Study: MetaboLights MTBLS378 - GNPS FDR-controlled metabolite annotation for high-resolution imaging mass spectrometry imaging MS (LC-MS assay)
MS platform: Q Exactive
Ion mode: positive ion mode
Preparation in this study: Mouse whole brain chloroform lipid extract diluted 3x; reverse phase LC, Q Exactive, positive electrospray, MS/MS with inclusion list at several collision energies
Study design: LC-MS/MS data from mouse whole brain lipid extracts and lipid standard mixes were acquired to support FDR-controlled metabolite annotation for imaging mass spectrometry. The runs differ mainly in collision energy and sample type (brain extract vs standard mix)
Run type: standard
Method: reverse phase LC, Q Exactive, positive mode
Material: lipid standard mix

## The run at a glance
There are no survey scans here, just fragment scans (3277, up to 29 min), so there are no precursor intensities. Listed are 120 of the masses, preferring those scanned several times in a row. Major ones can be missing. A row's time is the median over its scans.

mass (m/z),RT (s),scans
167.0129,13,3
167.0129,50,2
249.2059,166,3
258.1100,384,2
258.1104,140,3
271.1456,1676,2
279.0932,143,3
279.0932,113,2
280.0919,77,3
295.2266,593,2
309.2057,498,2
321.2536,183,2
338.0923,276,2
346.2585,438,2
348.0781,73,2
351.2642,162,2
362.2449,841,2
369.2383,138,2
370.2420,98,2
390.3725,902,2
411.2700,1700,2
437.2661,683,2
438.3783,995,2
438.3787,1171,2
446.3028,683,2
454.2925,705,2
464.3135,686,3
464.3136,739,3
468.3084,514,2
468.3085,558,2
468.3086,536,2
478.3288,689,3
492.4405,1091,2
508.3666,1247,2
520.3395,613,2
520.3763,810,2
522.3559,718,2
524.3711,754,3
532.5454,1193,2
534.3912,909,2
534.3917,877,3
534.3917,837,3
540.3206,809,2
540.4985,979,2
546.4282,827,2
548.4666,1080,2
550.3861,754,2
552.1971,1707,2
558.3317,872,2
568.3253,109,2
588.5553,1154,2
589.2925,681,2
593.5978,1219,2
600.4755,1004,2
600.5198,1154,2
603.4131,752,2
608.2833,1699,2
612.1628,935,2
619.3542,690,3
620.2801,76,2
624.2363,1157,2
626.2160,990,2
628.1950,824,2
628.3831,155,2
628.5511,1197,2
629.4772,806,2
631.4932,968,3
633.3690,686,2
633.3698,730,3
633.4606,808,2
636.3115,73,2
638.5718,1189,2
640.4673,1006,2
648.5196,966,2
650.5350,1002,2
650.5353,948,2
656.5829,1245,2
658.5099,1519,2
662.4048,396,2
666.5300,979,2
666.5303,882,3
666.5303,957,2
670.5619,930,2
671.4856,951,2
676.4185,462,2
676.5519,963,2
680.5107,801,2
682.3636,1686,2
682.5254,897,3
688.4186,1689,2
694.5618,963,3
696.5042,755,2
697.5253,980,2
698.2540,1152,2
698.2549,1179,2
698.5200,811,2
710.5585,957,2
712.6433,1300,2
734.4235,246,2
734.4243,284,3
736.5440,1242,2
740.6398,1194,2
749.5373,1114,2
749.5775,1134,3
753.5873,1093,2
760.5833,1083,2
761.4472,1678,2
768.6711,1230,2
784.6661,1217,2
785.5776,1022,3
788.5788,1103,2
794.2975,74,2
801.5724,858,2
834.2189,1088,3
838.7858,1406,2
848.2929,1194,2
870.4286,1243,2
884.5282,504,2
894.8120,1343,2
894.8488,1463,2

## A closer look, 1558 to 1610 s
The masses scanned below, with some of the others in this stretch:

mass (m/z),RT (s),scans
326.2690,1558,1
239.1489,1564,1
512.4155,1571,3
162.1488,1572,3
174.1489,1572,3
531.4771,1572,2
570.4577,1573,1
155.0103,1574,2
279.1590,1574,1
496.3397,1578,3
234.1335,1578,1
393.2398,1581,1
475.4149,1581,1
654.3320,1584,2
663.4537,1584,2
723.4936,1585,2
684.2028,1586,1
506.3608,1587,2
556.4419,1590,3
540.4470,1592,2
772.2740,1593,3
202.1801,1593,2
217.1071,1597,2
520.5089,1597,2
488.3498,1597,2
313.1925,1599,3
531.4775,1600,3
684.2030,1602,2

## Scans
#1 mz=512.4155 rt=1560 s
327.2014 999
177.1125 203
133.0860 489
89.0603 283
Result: Likely formula C26H54O8 ([M+NH4]+, ion C26H58NO8+). Confidence 0.94.
Candidates for C26H54O8 [M+NH4]+, with the chance of each: Dodecylheptaglycol, CCCCCCCCCCCCOCCOCCOCCOCCOCCOCCOCCO (0.18); CCCCCCCCCCC(C)OCCOCCOCCOCCOCCOCCOCCO (in silico) (0.07); CCCCCCCC(CCCC)OCCOCCOCCOCCOCCOCCOCCO (0.06); none of these (0.69)
Peak assignments: m/z 89.0603 C4H9O2+; m/z 133.0860 C6H13O3+; m/z 177.1125 C8H17O4+; m/z 327.2014 C14H31O8+

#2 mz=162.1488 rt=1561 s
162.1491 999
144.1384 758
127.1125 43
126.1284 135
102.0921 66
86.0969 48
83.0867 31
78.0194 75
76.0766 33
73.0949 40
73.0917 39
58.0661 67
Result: Ion formula C8H20NO2+; adduct and structure open. Confidence 0.99.
Peak assignments: m/z 58.0661 C3H8N+; m/z 76.0766 C3H10NO+ loss of C5H10O; m/z 83.0867 C6H11+; m/z 86.0969 C5H12N+ loss of C3H8O2; m/z 102.0921 C5H12NO+ loss of C3H8O; m/z 126.1284 C8H16N+ loss of 2 H2O; m/z 127.1125 C8H15O+ loss of H2O + NH3; m/z 144.1384 C8H18NO+ loss of H2O; m/z 162.1491 precursor

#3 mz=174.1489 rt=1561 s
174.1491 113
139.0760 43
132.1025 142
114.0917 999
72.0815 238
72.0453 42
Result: Likely formula C9H19NO2 ([M+H]+, ion C9H20NO2+). Confidence 0.98.
Candidates for C9H19NO2 [M+H]+, with the chance of each: CC(=O)CC(C)NC(C)(C)CO (in silico) (0.14); none of these (0.86)
Peak assignments: m/z 72.0453 C3H6NO+; m/z 72.0815 C4H10N+; m/z 114.0917 C6H12NO+ loss of C3H8O; m/z 132.1025 C6H14NO2+ loss of C3H6; m/z 174.1491 precursor

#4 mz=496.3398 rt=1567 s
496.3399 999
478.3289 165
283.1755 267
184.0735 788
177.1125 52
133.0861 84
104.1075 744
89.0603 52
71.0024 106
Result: LPC 16:0, C24H50NO7P, [M+H]+; lysophosphatidylcholine by its class-specific fragments.
Peak assignments: m/z 104.1075 C5H14NO+; m/z 478.3289 C24H49NO6P+ loss of H2O; m/z 496.3399 precursor

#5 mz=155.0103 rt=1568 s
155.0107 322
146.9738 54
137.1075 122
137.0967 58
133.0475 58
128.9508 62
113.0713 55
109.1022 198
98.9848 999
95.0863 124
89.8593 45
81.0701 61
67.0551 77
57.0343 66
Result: Ion formula C3H8O5P+; adduct and structure open. May be an in-source fragment. Confidence 0.99.
Peak assignments: m/z 57.0343 C3H5O+ loss of H3PO4; m/z 98.9848 H4O4P+ loss of C3H4O; m/z 155.0107 precursor

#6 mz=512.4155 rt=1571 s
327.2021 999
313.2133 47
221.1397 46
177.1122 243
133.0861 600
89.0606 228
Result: Likely formula C26H54O8 ([M+NH4]+, ion C26H58NO8+). Confidence 0.95. Likely class: Organooxygen compounds.
Candidates for C26H54O8 [M+NH4]+, with the chance of each: Dodecylheptaglycol, CCCCCCCCCCCCOCCOCCOCCOCCOCCOCCOCCO (0.18); CCCCCCCCCCC(C)OCCOCCOCCOCCOCCOCCOCCO (in silico) (0.07); CCCCCCCC(CCCC)OCCOCCOCCOCCOCCOCCOCCO (0.06); none of these (0.69)
Peak assignments: m/z 89.0606 C4H9O2+; m/z 133.0861 C6H13O3+; m/z 177.1122 C8H17O4+; m/z 221.1397 C10H21O5+; m/z 327.2021 C14H31O8+

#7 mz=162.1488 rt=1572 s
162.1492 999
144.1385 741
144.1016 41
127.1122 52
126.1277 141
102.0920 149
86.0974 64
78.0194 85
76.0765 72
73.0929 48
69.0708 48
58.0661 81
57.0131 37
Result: Ion formula C8H20NO2+; adduct and structure open. Confidence 0.99.
Peak assignments: m/z 58.0661 C3H8N+; m/z 69.0708 C5H9+; m/z 76.0765 C3H10NO+ loss of C5H10O; m/z 86.0974 C5H12N+ loss of C3H8O2; m/z 102.0920 C5H12NO+ loss of C3H8O; m/z 126.1277 C8H16N+ loss of 2 H2O; m/z 127.1122 C8H15O+ loss of H2O + NH3; m/z 144.1385 C8H18NO+ loss of H2O; m/z 162.1492 precursor

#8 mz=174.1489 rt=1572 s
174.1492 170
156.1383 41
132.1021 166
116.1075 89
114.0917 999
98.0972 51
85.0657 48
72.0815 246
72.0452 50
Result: Likely formula C9H19NO2 ([M+H]+, ion C9H20NO2+). Confidence 0.98.
Candidates for C9H19NO2 [M+H]+, with the chance of each: CC(=O)CC(C)NC(C)(C)CO (in silico) (0.14); none of these (0.86)
Peak assignments: m/z 72.0452 C3H6NO+; m/z 72.0815 C4H10N+; m/z 85.0657 C5H9O+ loss of C4H11NO; m/z 98.0972 C6H12N+ loss of C3H8O2; m/z 114.0917 C6H12NO+ loss of C3H8O; m/z 116.1075 C6H14NO+ loss of C3H6O; m/z 132.1021 C6H14NO2+ loss of C3H6; m/z 156.1383 C9H18NO+ loss of H2O; m/z 174.1492 precursor

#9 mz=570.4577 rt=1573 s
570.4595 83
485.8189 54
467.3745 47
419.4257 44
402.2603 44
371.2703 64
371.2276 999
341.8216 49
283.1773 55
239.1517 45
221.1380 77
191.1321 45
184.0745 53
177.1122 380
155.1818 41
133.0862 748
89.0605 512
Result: Likely formula C29H60O9 ([M+NH4]+, ion C29H64NO9+). Confidence 0.91.
Candidates for C29H60O9 [M+NH4]+, with the chance of each: CCCCCCCCCCCC(C)OCCOCCOCCOCCOCCOCCOCCOCCO (0.23); CCCCCCCCCCCCCOCCOCCOCCOCCOCCOCCOCCOCCO (0.06); CCCCCCC(CCCCCC)OCCOCCOCCOCCOCCOCCOCCOCCO (in silico) (0.03); none of these (0.68)
Peak assignments: m/z 89.0605 C4H9O2+; m/z 133.0862 C6H13O3+; m/z 177.1122 C8H17O4+; m/z 221.1380 C10H21O5+; m/z 371.2276 C16H35O9+; m/z 467.3745 C28H51O5+; m/z 570.4595 precursor

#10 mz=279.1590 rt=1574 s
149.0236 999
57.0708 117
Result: Likely formula C16H22O4 ([M+H]+, ion C16H23O4+). Confidence 0.95.
Peak assignments: m/z 57.0708 C4H9+; m/z 149.0236 C8H5O3+

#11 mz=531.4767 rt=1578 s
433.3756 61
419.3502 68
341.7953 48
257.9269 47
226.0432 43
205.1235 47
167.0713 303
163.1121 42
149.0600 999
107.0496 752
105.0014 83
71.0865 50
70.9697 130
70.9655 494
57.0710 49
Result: [M+H]+ of C35H62O3; a weak lead is Irganox 1076, CCCCCCCCCCCCCCCCCCOC(=O)CCc1cc(C(C)(C)C)c(O)c(C(C)(C)C)c1 or something close to it. Another ion of the same compound would help confirm this. Confidence 0.53.
Peak assignments: m/z 57.0710 C4H9+; m/z 71.0865 C5H11+; m/z 107.0496 C7H7O+; m/z 149.0600 C9H9O2+; m/z 163.1121 C11H15O+; m/z 167.0713 C9H11O3+; m/z 205.1235 C13H17O2+

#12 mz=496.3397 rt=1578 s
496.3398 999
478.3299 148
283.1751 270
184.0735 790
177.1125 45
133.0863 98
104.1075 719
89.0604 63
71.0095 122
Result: Fragments are those of a lysophosphatidylcholine. Mass fits LPC 16:0, C24H50NO7P, as [M+H]+. Branching and the place of the chain on the backbone are not determined.
Peak assignments: m/z 104.1075 C5H14NO+; m/z 478.3299 C24H49NO6P+ loss of H2O; m/z 496.3398 precursor

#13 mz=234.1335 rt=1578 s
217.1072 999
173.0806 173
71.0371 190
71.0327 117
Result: [M+NH4]+ of C10H16O5: Lactone G (AA-DEG), O=C1CCCCC(=O)OCCOCCO1, or an isomer much like it. Confidence 0.92.
Candidates for C10H16O5 [M+NH4]+, with the chance of each: Lactone G (AA-DEG), O=C1CCCCC(=O)OCCOCCO1 (0.44); none of these (0.56)
Peak assignments: m/z 173.0806 C8H13O4+ loss of C2H7NO; m/z 217.1072 C10H17O5+ loss of NH3

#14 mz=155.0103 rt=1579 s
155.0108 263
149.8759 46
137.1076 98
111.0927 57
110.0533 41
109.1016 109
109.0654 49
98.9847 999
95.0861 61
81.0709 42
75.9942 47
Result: Ion formula C3H8O5P+; adduct and structure open. May be an in-source fragment. Confidence 0.99.
Peak assignments: m/z 98.9847 H4O4P+ loss of C3H4O; m/z 155.0108 precursor

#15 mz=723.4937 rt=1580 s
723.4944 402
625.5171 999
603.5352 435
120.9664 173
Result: Likely formula C39H73O8P ([M+Na]+, ion C39H73NaO8P+). Confidence 0.97.
Peak assignments: m/z 603.5352 C37H72NaO4+; m/z 625.5171 C39H70NaO4+ loss of H3PO4; m/z 723.4944 precursor

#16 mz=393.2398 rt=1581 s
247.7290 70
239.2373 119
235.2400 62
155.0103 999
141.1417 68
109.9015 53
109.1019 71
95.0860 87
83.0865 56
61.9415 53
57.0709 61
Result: Ion formula probably C19H38O6P+. Confidence 0.86.
Candidates for C19H37O6P [M+H]+, with the chance of each: CPA(16:0/0:0), CCCCCCCCCCCCCCCC(=O)OCC1COP(=O)(O)O1 (0.25); none of these (0.75)
Peak assignments: m/z 57.0709 C4H9+; m/z 83.0865 C6H11+; m/z 95.0860 C7H11+; m/z 109.1019 C8H13+; m/z 155.0103 C3H8O5P+; m/z 239.2373 C16H31O+

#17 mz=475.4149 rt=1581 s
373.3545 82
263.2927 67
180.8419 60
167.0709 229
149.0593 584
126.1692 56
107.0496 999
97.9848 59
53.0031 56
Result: [M+H]+ of C31H54O3; a weak lead is octadecyl 3-(3-tert-butyl-4-hydroxyphenyl)propanoate, CCCCCCCCCCCCCCCCCCOC(=O)CCc1ccc(O)c(C(C)(C)C)c1 or something close to it. Confidence 0.69.
Peak assignments: m/z 53.0031 C3HO+; m/z 107.0496 C7H7O+; m/z 149.0593 C9H9O2+; m/z 167.0709 C9H11O3+

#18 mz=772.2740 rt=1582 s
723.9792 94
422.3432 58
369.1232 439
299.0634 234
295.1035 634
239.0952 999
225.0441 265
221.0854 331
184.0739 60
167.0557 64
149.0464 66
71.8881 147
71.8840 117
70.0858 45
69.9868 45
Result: Reads as siloxane background ion. Confidence 0.95.

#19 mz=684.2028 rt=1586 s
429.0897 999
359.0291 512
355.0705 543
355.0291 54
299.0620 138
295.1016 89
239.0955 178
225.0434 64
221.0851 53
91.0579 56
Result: Reads as siloxane background ion. Confidence 0.95.

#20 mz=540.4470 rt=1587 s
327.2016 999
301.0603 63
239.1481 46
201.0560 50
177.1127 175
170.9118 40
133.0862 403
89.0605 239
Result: [M+NH4]+ of C28H58O8; a weak lead is CCCCCCCCCCCCCCOCCOCCOCCOCCOCCOCCOCCO or something close to it. Confidence 0.58.
Peak assignments: m/z 327.2016 C14H31O8+

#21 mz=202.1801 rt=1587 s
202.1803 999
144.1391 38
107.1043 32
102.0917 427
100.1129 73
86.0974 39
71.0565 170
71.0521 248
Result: Ion formula C11H24NO2+; adduct and structure open. Confidence 1.00.
Candidates for C11H20O2 [M+NH4]+, with the chance of each: Cyclohexyl isovalerate, CC(C)CC(=O)OC1CCCCC1 (0.27); none of these (0.73)
Peak assignments: m/z 86.0974 C5H12N+; m/z 100.1129 C6H14N+; m/z 102.0917 C5H12NO+; m/z 144.1391 C8H18NO+ loss of C3H6O; m/z 202.1803 precursor

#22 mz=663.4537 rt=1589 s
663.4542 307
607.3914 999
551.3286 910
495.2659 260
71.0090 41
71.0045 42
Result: Likely Tris(2,4-di-tert-butylphenyl)phosphate, CC(C)(C)c1ccc(OP(=O)(Oc2ccc(C(C)(C)C)cc2C(C)(C)C)Oc2ccc(C(C)(C)C)cc2C(C)(C)C)c(C(C)(C)C)c1 (C42H63O4P, [M+H]+). Confidence 0.77.
Candidates for C42H63O4P [M+H]+, with the chance of each: Tris(2,4-di-tert-butylphenyl)phosphate, CC(C)(C)c1ccc(OP(=O)(Oc2ccc(C(C)(C)C)cc2C(C)(C)C)Oc2ccc(C(C)(C)C)cc2C(C)(C)C)c(C(C)(C)C)c1 (0.77); none of these (0.23)
Peak assignments: m/z 495.2659 C30H40O4P+; m/z 551.3286 C34H48O4P+; m/z 607.3914 C38H56O4P+ loss of C4H8; m/z 663.4542 precursor

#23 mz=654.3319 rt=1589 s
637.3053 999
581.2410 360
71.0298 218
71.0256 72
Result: [M+NH4]+ of C33H50O8P2; best candidate, uncertain: CC(C)(C)c1ccc(OP2(=O)OCC3(CO2)COP(=O)(Oc2ccc(C(C)(C)C)cc2C(C)(C)C)OC3)c(C(C)(C)C)c1. A better scan would help confirm this. Confidence 0.60.
Candidates for C33H50O8P2 [M+NH4]+, with the chance of each: CC(C)(C)c1ccc(OP2(=O)OCC3(CO2)COP(=O)(Oc2ccc(C(C)(C)C)cc2C(C)(C)C)OC3)c(C(C)(C)C)c1 (0.60); none of these (0.40)
Peak assignments: m/z 637.3053 C33H51O8P2+ loss of NH3

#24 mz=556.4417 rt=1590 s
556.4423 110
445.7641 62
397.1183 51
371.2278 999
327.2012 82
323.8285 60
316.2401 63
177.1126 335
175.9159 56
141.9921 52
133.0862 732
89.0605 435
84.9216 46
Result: [M+NH4]+ of C28H58O9; probably Octaethylene glycol monododecyl ether, CCCCCCCCCCCCOCCOCCOCCOCCOCCOCCOCCOCCO or a near isomer. Confidence 0.74.
Peak assignments: m/z 89.0605 C4H9O2+; m/z 133.0862 C6H13O3+; m/z 177.1126 C8H17O4+; m/z 327.2012 C14H31O8+; m/z 371.2278 C16H35O9+; m/z 556.4423 precursor

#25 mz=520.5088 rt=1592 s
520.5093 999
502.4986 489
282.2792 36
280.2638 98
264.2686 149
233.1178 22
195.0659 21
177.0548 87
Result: Cer 18:1;O2/16:0, C34H67NO3, [M+H-H2O]+; ceramide by its class-specific fragments.
Peak assignments: m/z 264.2686 C18H34N+; m/z 280.2638 C18H34NO+; m/z 282.2792 C18H36NO+; m/z 502.4986 C34H64NO+ loss of H2O; m/z 520.5093 precursor

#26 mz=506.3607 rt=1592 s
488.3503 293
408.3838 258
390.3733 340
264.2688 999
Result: Probably CerP 26:1;O2, C26H52NO6P, as [M+H]+. Confidence 0.80.
Peak assignments: m/z 264.2688 C18H34N+; m/z 408.3838 C26H50NO2+ loss of H3PO4; m/z 488.3503 C26H51NO5P+ loss of H2O

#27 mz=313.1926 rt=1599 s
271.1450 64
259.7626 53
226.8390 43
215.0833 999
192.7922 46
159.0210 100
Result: Likely formula C17H29O3P ([M+H]+, ion C17H30O3P+). Confidence 0.74. Likely class: Benzene and substituted derivatives.
Peak assignments: m/z 159.0210 C6H8O3P+; m/z 215.0833 C10H16O3P+ loss of C7H14

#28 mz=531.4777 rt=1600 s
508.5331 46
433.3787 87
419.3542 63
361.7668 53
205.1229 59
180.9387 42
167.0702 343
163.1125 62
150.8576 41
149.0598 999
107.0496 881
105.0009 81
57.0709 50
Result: [M+H]+ of C35H62O3; probably Irganox 1076, CCCCCCCCCCCCCCCCCCOC(=O)CCc1cc(C(C)(C)C)c(O)c(C(C)(C)C)c1 or a near isomer. Confidence 0.75. Likely class: Fatty Acyls.
Peak assignments: m/z 57.0709 C4H9+; m/z 107.0496 C7H7O+; m/z 149.0598 C9H9O2+; m/z 163.1125 C11H15O+; m/z 167.0702 C9H11O3+; m/z 205.1229 C13H17O2+; m/z 419.3542 C27H47O3+

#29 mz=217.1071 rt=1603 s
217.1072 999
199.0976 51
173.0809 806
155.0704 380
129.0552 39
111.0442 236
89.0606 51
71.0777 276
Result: [M+H]+ of C10H16O5; best candidate, uncertain: Lactone G (AA-DEG), O=C1CCCCC(=O)OCCOCCO1. A better scan would help confirm this. Confidence 0.58.
Candidates for C10H16O5 [M+H]+, with the chance of each: Lactone G (AA-DEG), O=C1CCCCC(=O)OCCOCCO1 (0.58); none of these (0.42)
Peak assignments: m/z 89.0606 C4H9O2+; m/z 111.0442 C6H7O2+; m/z 129.0552 C6H9O3+ loss of C4H8O2; m/z 155.0704 C8H11O3+ loss of C2H6O2; m/z 173.0809 C8H13O4+ loss of C2H4O; m/z 199.0976 C10H15O4+ loss of H2O; m/z 217.1072 precursor

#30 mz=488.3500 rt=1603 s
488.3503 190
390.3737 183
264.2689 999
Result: Probably CerP 26:1;O2, C26H52NO6P, as [M+H-H2O]+. Confidence 0.87.
Peak assignments: m/z 264.2689 C18H34N+; m/z 390.3737 C26H48NO+ loss of H3PO4; m/z 488.3503 precursor

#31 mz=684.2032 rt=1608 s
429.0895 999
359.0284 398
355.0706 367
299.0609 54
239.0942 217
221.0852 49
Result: Reads as siloxane background ion. Confidence 0.95.

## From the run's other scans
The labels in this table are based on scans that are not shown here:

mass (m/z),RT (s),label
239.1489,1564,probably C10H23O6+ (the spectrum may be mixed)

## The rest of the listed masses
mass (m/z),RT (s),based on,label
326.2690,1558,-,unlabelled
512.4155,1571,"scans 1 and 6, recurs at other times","probably C26H54O8 [M+NH4]+ (perhaps background, or a peak's tail)"
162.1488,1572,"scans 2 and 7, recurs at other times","C8H20NO2+ (perhaps background, or a peak's tail)"
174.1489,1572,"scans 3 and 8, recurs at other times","probably C9H19NO2 [M+H]+ (perhaps background, or a peak's tail)"
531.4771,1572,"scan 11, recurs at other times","tentatively Irganox 1076 or an isomer, C35H62O3 [M+H]+, usually a lab contaminant (perhaps background, or a peak's tail)"
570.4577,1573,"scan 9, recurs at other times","probably C29H60O9 [M+NH4]+ (perhaps background, or a peak's tail)"
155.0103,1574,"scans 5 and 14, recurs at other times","C3H8O5P+ (perhaps background, or a peak's tail)"
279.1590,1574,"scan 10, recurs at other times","probably C16H22O4 [M+H]+ (perhaps background, or a peak's tail)"
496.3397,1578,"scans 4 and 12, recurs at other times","LPC 16:0, C24H50NO7P [M+H]+ (perhaps background, or a peak's tail)"
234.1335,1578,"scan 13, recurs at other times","Lactone G (AA-DEG) or an isomer, C10H16O5 [M+NH4]+, usually a lab contaminant (perhaps background, or a peak's tail)"
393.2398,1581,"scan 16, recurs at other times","tentatively C19H38O6P+ (perhaps background, or a peak's tail)"
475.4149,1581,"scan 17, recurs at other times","tentatively octadecyl 3-(3-tert-butyl-4-hydroxyphenyl)propanoate or an isomer, C31H54O3 [M+H]+, usually a lab contaminant (perhaps background, or a peak's tail)"
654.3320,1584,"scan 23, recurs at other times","tentatively CC(C)(C)c1ccc(OP2(=O)OCC3(CO2)COP(=O)(Oc2ccc(C(C)(C)C)cc2C(C)(C)C)OC3)c(C(C)(C)C)c1, C33H50O8P2 [M+NH4]+, usually a lab contaminant (perhaps background, or a peak's tail)"
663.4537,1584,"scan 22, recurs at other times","likely Tris(2,4-di-tert-butylphenyl)phosphate, C42H63O4P [M+H]+, usually a lab contaminant (perhaps background, or a peak's tail)"
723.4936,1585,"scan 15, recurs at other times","probably C39H73O8P [M+Na]+ (perhaps background, or a peak's tail)"
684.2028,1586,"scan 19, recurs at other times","probably a siloxane background ion (perhaps background, or a peak's tail)"
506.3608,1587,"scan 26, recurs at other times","likely CerP 26:1;O2, C26H52NO6P [M+H]+, often an added standard (perhaps background, or a peak's tail)"
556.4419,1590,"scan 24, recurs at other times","likely Octaethylene glycol monododecyl ether or an isomer, C28H58O9 [M+NH4]+, usually a lab contaminant (perhaps background, or a peak's tail)"
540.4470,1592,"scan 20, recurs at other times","tentatively CCCCCCCCCCCCCCOCCOCCOCCOCCOCCOCCOCCO or an isomer, C28H58O8 [M+NH4]+, usually a lab contaminant (perhaps background, or a peak's tail)"
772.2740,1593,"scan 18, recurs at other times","probably a siloxane background ion (perhaps background, or a peak's tail)"
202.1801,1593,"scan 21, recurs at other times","C11H24NO2+ (perhaps background, or a peak's tail)"
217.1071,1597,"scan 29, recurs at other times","tentatively Lactone G (AA-DEG), C10H16O5 [M+H]+, usually a lab contaminant (perhaps background, or a peak's tail)"
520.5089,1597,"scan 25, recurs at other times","Cer 18:1;O2/16:0, C34H67NO3 [M+H-H2O]+ (perhaps background, or a peak's tail)"
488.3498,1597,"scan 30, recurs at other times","likely CerP 26:1;O2, C26H52NO6P [M+H-H2O]+, often an added standard (perhaps background, or a peak's tail)"
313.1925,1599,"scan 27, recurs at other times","probably C17H29O3P [M+H]+ (perhaps background, or a peak's tail)"
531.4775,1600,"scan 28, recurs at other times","likely Irganox 1076 or an isomer, C35H62O3 [M+H]+, usually a lab contaminant (perhaps background, or a peak's tail)"
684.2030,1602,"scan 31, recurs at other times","probably a siloxane background ion (perhaps background, or a peak's tail)"